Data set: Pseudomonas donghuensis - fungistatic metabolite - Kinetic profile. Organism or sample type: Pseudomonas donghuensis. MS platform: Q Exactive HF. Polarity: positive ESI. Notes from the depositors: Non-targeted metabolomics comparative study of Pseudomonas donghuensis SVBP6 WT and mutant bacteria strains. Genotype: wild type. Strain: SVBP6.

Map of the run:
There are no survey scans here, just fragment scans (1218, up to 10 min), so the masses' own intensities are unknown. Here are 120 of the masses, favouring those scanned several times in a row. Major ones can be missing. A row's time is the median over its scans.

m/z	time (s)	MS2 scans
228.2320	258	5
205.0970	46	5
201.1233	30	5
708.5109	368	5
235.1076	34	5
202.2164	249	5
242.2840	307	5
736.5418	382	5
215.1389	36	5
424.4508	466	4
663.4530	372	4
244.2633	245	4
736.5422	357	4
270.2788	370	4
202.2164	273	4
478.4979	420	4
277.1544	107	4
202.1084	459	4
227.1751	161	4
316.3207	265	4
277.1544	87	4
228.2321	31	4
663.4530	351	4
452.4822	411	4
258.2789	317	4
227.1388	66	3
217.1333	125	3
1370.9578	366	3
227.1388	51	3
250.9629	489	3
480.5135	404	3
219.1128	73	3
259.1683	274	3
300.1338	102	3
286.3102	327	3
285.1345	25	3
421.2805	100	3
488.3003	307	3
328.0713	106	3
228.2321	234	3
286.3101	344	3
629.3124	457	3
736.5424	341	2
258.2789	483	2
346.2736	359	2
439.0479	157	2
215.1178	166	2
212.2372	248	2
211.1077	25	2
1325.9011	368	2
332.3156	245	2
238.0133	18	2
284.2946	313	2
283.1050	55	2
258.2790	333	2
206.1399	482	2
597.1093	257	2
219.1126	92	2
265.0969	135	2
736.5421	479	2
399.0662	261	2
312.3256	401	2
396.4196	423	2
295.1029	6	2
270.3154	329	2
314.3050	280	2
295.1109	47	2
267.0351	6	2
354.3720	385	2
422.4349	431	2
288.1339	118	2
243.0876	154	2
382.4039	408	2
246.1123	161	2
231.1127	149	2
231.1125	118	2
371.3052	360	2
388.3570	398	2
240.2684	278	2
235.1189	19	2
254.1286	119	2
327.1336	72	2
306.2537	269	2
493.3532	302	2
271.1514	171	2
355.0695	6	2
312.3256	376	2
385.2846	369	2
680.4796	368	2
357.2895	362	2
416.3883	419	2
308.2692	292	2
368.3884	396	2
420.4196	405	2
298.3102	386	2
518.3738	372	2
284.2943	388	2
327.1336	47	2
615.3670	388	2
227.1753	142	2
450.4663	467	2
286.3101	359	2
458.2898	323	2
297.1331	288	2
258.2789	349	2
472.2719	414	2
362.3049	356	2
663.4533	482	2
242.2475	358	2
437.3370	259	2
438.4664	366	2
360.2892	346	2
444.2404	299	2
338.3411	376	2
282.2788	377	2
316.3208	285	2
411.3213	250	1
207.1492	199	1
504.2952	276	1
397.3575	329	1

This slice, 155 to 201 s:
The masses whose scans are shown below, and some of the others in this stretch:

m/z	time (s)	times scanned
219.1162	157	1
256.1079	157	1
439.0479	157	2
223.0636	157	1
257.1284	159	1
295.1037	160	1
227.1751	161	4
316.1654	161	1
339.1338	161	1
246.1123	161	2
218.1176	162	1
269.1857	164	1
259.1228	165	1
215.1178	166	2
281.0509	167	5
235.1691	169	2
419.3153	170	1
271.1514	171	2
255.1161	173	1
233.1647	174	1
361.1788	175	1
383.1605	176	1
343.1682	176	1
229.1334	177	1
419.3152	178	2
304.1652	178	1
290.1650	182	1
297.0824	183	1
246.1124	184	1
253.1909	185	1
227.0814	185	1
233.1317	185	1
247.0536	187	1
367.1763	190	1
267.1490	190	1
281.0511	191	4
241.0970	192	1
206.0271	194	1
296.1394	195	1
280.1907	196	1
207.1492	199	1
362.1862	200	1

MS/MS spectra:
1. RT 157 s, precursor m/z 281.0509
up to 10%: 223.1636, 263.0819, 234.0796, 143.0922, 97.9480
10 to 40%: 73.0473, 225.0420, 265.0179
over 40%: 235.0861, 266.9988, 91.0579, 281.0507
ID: Reads as siloxane background ion. Estimated probability 0.95.

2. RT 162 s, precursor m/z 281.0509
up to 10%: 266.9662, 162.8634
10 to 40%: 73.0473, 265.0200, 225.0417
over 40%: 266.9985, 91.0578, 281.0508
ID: Reads as siloxane background ion. Estimated probability 0.95.

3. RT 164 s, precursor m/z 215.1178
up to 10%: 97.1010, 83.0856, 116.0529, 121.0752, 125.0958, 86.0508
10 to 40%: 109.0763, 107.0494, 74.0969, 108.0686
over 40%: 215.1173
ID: C13H15N2O+; most likely C13H14N2O as [M+H]+. No structure assigned. Estimated probability 0.99.
Possible structures for C13H14N2O [M+H]+ (probability):
- 2-[(4-aminoanilino)methyl]phenol, Nc1ccc(NCc2ccccc2O)cc1, p=24%
- something else, p=76%
Annotated peaks:
- 215.1173 precursor
- 121.0752 C7H9N2+ loss of C6H6O
- 109.0763 C6H9N2+
- 108.0686 C6H8N2+•
- 107.0494 C7H7O+
- 83.0856 C6H11+

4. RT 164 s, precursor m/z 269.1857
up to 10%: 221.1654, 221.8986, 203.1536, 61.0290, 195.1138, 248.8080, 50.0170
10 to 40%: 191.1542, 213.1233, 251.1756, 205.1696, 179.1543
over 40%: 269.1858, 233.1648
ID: C14H25N2O3+; most likely C14H24N2O3 as [M+H]+. No structure assigned. Estimated probability 0.88.
Annotated peaks:
- 269.1858 precursor
- 251.1756 C14H23N2O2+ loss of H2O
- 233.1648 C14H21N2O+ loss of 2 H2O
- 221.1654 C13H21N2O+ loss of CH4O2
- 213.1233 C10H17N2O3+ loss of C4H8
- 205.1696 C13H21N2+ loss of CH2O2 + H2O
- 203.1536 C13H19N2+
- 195.1138 C10H15N2O2+ loss of C4H10O
- 191.1542 C12H19N2+ loss of C2H6O3
- 179.1543 C11H19N2+ loss of C3H6O3
- 61.0290 C2H5O2+

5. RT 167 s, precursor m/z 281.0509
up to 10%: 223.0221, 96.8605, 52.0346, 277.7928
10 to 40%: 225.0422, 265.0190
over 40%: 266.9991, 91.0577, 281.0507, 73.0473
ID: Reads as siloxane background ion. Estimated probability 0.95.

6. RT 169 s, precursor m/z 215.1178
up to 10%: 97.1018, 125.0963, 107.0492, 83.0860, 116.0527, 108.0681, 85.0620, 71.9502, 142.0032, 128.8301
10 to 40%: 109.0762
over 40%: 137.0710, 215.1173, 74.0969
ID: C13H15N2O+; most likely C13H14N2O as [M+H]+. No structure assigned. Estimated probability 0.90.
Possible structures for C13H14N2O [M+H]+ (probability):
- Butrepyrazinone, Cc1nc(Cc2ccccc2)c(=O)[nH]c1C, p=13%
- something else, p=87%
Annotated peaks:
- 215.1173 precursor
- 137.0710 C7H9N2O+ loss of C6H6
- 109.0762 C6H9N2+
- 107.0492 C7H7O+
- 83.0860 C6H11+

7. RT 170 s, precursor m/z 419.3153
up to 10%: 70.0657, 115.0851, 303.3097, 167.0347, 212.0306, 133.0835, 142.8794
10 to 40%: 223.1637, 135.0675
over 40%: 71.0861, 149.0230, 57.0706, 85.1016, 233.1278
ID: C26H43O4+; most likely C26H42O4 as [M+H]+. No structure assigned. Estimated probability 0.94. Likely class: Benzene and substituted derivatives.
Annotated peaks:
- 167.0347 C8H7O4+
- 149.0230 C8H5O3+
- 85.1016 C6H13+
- 71.0861 C5H11+
- 57.0706 C4H9+

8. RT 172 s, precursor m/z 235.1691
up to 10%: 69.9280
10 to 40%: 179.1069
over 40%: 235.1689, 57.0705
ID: [M+H]+ of C15H22O2; a weak lead is 3,5-Ditert-butyl-4-hydroxybenzaldehyde, CC(C)(C)c1cc(C=O)cc(C(C)(C)C)c1O or something close to it. Estimated probability 0.53.
Possible structures for C15H22O2 [M+H]+ (probability):
- 3,5-Ditert-butyl-4-hydroxybenzaldehyde, CC(C)(C)c1cc(C=O)cc(C(C)(C)C)c1O, p=49%
- 3,5-Di-tert-butylsalicylaldehyde, CC(C)(C)c1cc(C=O)c(O)c(C(C)(C)C)c1, p=15%
- 2,4-ditert-butyl-3-hydroxybenzaldehyde, CC(C)(C)c1ccc(C=O)c(C(C)(C)C)c1O, p=4%
- something else, p=32%
Annotated peaks:
- 235.1689 precursor
- 179.1069 C11H15O2+ loss of C4H8
- 57.0705 C4H9+

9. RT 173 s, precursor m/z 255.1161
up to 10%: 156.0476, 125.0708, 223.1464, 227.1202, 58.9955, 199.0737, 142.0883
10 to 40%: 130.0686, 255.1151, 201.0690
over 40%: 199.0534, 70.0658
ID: The ion is C12H19N2O2S+. Estimated probability 0.99.
Annotated peaks:
- 255.1151 precursor
- 201.0690 C8H13N2O2S+ loss of C4H6
- 199.0534 C8H11N2O2S+ loss of C4H8
- 156.0476 C7H10NOS+ loss of C5H9NO
- 130.0686 C6H12NS+
- 125.0708 C6H9N2O+
- 70.0658 C4H8N+

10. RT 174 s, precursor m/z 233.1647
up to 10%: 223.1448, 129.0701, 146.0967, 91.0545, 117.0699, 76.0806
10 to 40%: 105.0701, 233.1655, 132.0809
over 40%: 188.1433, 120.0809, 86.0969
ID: The ion is C14H21N2O+. Estimated probability 0.99.
Annotated peaks:
- 233.1655 precursor
- 188.1433 C13H18N+ loss of CH3NO
- 146.0967 C10H12N+ loss of C4H9NO
- 132.0809 C9H10N+
- 129.0701 C10H9+
- 120.0809 C8H10N+
- 105.0701 C8H9+
- 91.0545 C7H7+
- 86.0969 C5H12N+

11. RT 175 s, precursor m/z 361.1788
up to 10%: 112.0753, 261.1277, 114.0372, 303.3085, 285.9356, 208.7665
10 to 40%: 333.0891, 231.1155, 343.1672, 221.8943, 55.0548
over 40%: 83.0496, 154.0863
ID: C16H29N2O5S+; most likely C16H28N2O5S as [M+H]+. No structure assigned. Estimated probability 0.98.
Annotated peaks:
- 261.1277 C11H21N2O3S+
- 231.1155 C10H19N2O2S+
- 154.0863 C8H12NO2+
- 114.0372 C5H8NS+
- 112.0753 C6H10NO+
- 83.0496 C5H7O+
- 55.0548 C4H7+

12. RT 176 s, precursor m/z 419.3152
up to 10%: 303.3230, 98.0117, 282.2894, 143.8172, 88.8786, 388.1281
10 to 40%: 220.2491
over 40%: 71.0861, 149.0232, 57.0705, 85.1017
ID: C26H43O4+; most likely C26H42O4 as [M+H]+. No structure assigned. Estimated probability 0.96.
Annotated peaks:
- 149.0232 C8H5O3+
- 85.1017 C6H13+
- 71.0861 C5H11+
- 57.0705 C4H9+

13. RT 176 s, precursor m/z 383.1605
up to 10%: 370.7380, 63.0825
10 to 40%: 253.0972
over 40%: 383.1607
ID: Appears at about the same time as scan 11, and together they fit one molecule, C16H28N2O5S, as [M+H]+ there and [M+Na]+ here. The ion is then C16H28N2NaO5S+.
Possible structures for C16H28N2O5S [M+Na]+ (probability):
- CC(C)=CC(=O)SCCNC(=O)CCNC(=O)C(O)C(C)(C)CO, p=17%
- something else, p=83%

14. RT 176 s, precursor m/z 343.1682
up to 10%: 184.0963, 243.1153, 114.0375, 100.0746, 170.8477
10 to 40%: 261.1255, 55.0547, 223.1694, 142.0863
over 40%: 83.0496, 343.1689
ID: Appears at about the same time as scan 11, and the two masses fit one molecule, C16H28N2O5S, as [M+H]+ there and [M+H-H2O]+ here. So this ion is probably C16H27N2O4S+.
Annotated peaks:
- 343.1689 precursor
- 223.1694 C14H23O2+
- 184.0963 C9H14NO3+
- 142.0863 C7H12NO2+
- 114.0375 C5H8NS+
- 83.0496 C5H7O+
- 55.0547 C4H7+

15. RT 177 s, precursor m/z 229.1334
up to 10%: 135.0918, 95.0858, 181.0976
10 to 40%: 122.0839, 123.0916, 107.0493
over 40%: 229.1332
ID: C14H17N2O+; most likely C14H16N2O as [M+H]+. No structure assigned. Estimated probability 0.99.
Annotated peaks:
- 229.1332 precursor
- 135.0918 C8H11N2+ loss of C6H6O
- 123.0916 C7H11N2+
- 122.0839 C7H10N2+•
- 107.0493 C7H7O+
- 95.0858 C7H11+

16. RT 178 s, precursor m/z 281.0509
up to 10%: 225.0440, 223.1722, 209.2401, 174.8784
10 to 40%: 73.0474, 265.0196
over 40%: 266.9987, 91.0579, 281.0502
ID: Reads as siloxane background ion. Estimated probability 0.95.

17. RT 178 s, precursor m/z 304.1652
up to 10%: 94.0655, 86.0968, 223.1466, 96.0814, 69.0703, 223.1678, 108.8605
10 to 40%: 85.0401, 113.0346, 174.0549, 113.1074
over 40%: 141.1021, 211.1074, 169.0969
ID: C16H22N3O3+; most likely C16H21N3O3 as [M+H]+. No structure assigned. Estimated probability 0.98.
Possible structures for C16H21N3O3 [M+H]+ (probability):
- CC(C)CC1NC(=O)C(CC(=O)Nc2ccccc2)NC1=O (in silico), p=16%
- something else, p=84%
Annotated peaks:
- 211.1074 C10H15N2O3+ loss of C6H7N
- 174.0549 C10H8NO2+
- 169.0969 C8H13N2O2+
- 141.1021 C7H13N2O+
- 113.1074 C6H13N2+
- 113.0346 C4H5N2O2+
- 96.0814 C6H10N+
- 94.0655 C6H8N+
- 86.0968 C5H12N+
- 85.0401 C3H5N2O+
- 69.0703 C5H9+

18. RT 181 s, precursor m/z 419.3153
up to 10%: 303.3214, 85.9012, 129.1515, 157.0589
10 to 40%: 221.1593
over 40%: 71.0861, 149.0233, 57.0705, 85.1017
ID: C26H43O4+; most likely C26H42O4 as [M+H]+. No structure assigned. Estimated probability 0.97. Likely class: Benzene and substituted derivatives.
Annotated peaks:
- 149.0233 C8H5O3+
- 85.1017 C6H13+
- 71.0861 C5H11+
- 57.0705 C4H9+

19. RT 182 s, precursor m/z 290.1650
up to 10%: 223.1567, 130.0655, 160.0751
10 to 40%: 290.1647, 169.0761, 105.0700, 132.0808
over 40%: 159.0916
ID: C19H20N3+; most likely C19H19N3 as [M+H]+. No structure assigned. Estimated probability 0.73.
Annotated peaks:
- 290.1647 precursor
- 169.0761 C11H9N2+
- 159.0916 C10H11N2+
- 132.0808 C9H10N+
- 130.0655 C9H8N+
- 105.0700 C8H9+

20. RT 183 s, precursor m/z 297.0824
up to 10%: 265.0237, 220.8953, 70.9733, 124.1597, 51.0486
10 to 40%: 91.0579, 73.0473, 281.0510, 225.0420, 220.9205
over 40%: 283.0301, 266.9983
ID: Probably not a sample metabolite as such: iron adduct ion, FeC10H25O4S+. Estimated probability 0.68.

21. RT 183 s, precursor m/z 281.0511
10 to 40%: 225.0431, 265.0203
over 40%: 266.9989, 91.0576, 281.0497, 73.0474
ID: Reads as siloxane background ion. Estimated probability 0.95.

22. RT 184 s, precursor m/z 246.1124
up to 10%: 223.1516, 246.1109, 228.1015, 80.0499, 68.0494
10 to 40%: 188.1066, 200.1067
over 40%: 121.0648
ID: The ion is C14H16NO3+. Estimated probability 1.00.
Annotated peaks:
- 246.1109 precursor
- 228.1015 C14H14NO2+ loss of H2O
- 200.1067 C13H14NO+ loss of CH2O2
- 188.1066 C12H14NO+ loss of C2H2O2
- 121.0648 C8H9O+
- 80.0499 C5H6N+

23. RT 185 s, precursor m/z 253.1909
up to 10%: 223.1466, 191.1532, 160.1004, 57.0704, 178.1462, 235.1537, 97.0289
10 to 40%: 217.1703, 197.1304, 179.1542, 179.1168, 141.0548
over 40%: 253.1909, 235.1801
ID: C14H25N2O2+; most likely C14H24N2O2 as [M+H]+. No structure assigned. A better scan would help confirm this. Estimated probability 0.90.
Annotated peaks:
- 253.1909 precursor
- 235.1801 C14H23N2O+ loss of H2O
- 217.1703 C14H21N2+ loss of 2 H2O
- 179.1542 C11H19N2+ loss of C3H6O2
- 97.0289 C5H5O2+
- 57.0704 C4H9+

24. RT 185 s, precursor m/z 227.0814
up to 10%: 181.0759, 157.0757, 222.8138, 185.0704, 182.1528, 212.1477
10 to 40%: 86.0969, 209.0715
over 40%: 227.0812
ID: Best ion formula, uncertain: C13H11N2O2+. Estimated probability 0.57.
Possible structures for C13H10N2O2 [M+H]+ (probability):
- Sphecoline G, CC(=O)c1nc(O)cc2c1[nH]c1ccccc12, p=6%
- 9-aminoacridine-2,4-diol, Nc1c2ccccc2nc2c(O)cc(O)cc12, p=4%
- something else, p=90%
Annotated peaks:
- 227.0812 precursor
- 209.0715 C13H9N2O+ loss of H2O
- 185.0704 C11H9N2O+ loss of C2H2O
- 181.0759 C12H9N2+ loss of CH2O2
- 157.0757 C10H9N2+ loss of C3H2O2

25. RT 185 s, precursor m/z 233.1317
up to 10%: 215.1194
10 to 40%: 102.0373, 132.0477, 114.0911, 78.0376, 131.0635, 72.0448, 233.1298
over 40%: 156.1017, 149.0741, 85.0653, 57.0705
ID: C10H21N2O2S+; most likely C10H20N2O2S as [M+H]+. No structure assigned. Estimated probability 0.84.
Possible structures for C10H20N2O2S [M+H]+ (probability):
- CC(C)CC(=O)NCCC(=O)NCCS (in silico), p=13%
- something else, p=87%
Annotated peaks:
- 233.1298 precursor
- 156.1017 C8H14NO2+ loss of C2H7NS
- 149.0741 C5H13N2OS+ loss of C5H8O
- 132.0477 C5H10NOS+
- 131.0635 C5H11N2S+
- 114.0911 C6H12NO+
- 102.0373 C4H8NS+
- 85.0653 C5H9O+
- 78.0376 C2H8NS+
- 72.0448 C3H6NO+
- 57.0705 C4H9+

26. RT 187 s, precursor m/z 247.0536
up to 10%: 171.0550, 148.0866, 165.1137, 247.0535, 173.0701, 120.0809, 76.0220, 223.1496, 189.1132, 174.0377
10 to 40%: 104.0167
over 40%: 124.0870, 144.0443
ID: Low-mass fragments fit 171.0550 C10H7N2O+.

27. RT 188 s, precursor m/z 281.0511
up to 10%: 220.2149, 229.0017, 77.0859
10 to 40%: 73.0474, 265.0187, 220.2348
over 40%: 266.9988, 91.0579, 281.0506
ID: Reads as siloxane background ion. Estimated probability 0.95.

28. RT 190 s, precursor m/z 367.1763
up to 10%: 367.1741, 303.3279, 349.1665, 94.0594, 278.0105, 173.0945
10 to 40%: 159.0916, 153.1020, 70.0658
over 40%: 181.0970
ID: C20H23N4O3+; most likely C20H22N4O3 as [M+H]+. No structure assigned. Estimated probability 0.73.
Annotated peaks:
- 367.1741 precursor
- 181.0970 C9H13N2O2+
- 159.0916 C10H11N2+
- 153.1020 C8H13N2O+
- 70.0658 C4H8N+

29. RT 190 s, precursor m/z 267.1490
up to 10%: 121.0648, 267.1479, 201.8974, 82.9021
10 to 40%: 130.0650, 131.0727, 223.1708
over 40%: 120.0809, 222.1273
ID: The ion is C17H19N2O+. Estimated probability 0.99.
Annotated peaks:
- 267.1479 precursor
- 222.1273 C16H16N+ loss of CH3NO
- 131.0727 C9H9N+•
- 130.0650 C9H8N+
- 121.0648 C8H9O+
- 120.0809 C8H10N+

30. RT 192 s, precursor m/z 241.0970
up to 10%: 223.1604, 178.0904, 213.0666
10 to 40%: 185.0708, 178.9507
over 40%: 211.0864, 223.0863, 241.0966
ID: C14H13N2O2+; most likely C14H12N2O2 as [M+H]+. No structure assigned. Estimated probability 0.99.
Possible structures for C14H12N2O2 [M+H]+ (probability):
- 3-hydroxy-1-(9H-pyrido[3,4-b]indol-1-yl)propan-1-one, O=C(CCO)c1nccc2c1[nH]c1ccccc12 (in silico), p=21%
- something else, p=79%
Annotated peaks:
- 241.0966 precursor
- 223.0863 C14H11N2O+ loss of H2O
- 213.0666 C12H9N2O2+ loss of C2H4
- 211.0864 C13H11N2O+ loss of CH2O
- 185.0708 C11H9N2O+ loss of C3H4O

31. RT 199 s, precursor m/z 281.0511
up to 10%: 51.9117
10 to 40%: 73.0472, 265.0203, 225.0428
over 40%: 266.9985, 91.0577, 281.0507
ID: Reads as siloxane background ion. Estimated probability 0.95.

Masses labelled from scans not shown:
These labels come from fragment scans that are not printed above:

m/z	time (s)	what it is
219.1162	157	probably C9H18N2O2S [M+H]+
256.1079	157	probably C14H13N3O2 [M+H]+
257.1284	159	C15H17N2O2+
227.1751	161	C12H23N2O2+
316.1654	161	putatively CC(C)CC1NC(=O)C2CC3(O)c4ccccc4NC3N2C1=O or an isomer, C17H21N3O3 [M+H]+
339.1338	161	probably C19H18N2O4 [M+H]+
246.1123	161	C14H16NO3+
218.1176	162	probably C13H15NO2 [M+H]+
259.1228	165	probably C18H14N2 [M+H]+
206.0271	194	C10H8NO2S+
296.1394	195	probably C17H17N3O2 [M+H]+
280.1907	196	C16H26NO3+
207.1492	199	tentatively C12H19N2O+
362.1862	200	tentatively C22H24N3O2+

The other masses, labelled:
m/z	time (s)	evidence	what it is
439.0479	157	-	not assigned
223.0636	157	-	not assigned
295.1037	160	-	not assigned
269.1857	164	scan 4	probably C14H24N2O3 [M+H]+
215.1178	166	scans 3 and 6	probably C13H14N2O [M+H]+
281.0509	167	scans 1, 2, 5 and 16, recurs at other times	probably a siloxane background ion (perhaps background, or a peak's tail)
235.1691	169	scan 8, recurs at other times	tentatively 3,5-Ditert-butyl-4-hydroxybenzaldehyde or an isomer, C15H22O2 [M+H]+, usually a lab contaminant (perhaps background, or a peak's tail)
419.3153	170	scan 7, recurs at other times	probably C26H42O4 [M+H]+ (perhaps background, or a peak's tail)
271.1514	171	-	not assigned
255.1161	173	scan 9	C12H19N2O2S+
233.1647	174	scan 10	C14H21N2O+
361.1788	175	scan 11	probably C16H28N2O5S [M+H]+
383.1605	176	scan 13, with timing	probably [M+Na]+ of the molecule that gives 361.1788 (C16H28N2O5S)
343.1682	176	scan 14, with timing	probably [M+H-H2O]+ of the molecule that gives 361.1788 (C16H28N2O5S)
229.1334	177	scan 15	probably C14H16N2O [M+H]+
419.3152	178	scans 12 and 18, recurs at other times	probably C26H42O4 [M+H]+ (perhaps background, or a peak's tail)
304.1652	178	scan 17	probably C16H21N3O3 [M+H]+
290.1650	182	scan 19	probably C19H19N3 [M+H]+
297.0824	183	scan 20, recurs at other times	probably an iron adduct ion (perhaps background, or a peak's tail)
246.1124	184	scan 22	C14H16NO3+
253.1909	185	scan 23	probably C14H24N2O2 [M+H]+
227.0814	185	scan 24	tentatively C13H11N2O2+
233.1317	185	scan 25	probably C10H20N2O2S [M+H]+
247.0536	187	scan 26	not assigned
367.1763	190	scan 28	probably C20H22N4O3 [M+H]+
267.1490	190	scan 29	C17H19N2O+
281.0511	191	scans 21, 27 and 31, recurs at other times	probably a siloxane background ion (perhaps background, or a peak's tail)
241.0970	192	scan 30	probably C14H12N2O2 [M+H]+

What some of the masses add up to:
- At 175 s, 3 masses probably come from one molecule, C16H28N2O5S: 361.1788 [M+H]+, 383.1605 [M+Na]+ and 343.1682 [M+H-H2O]+.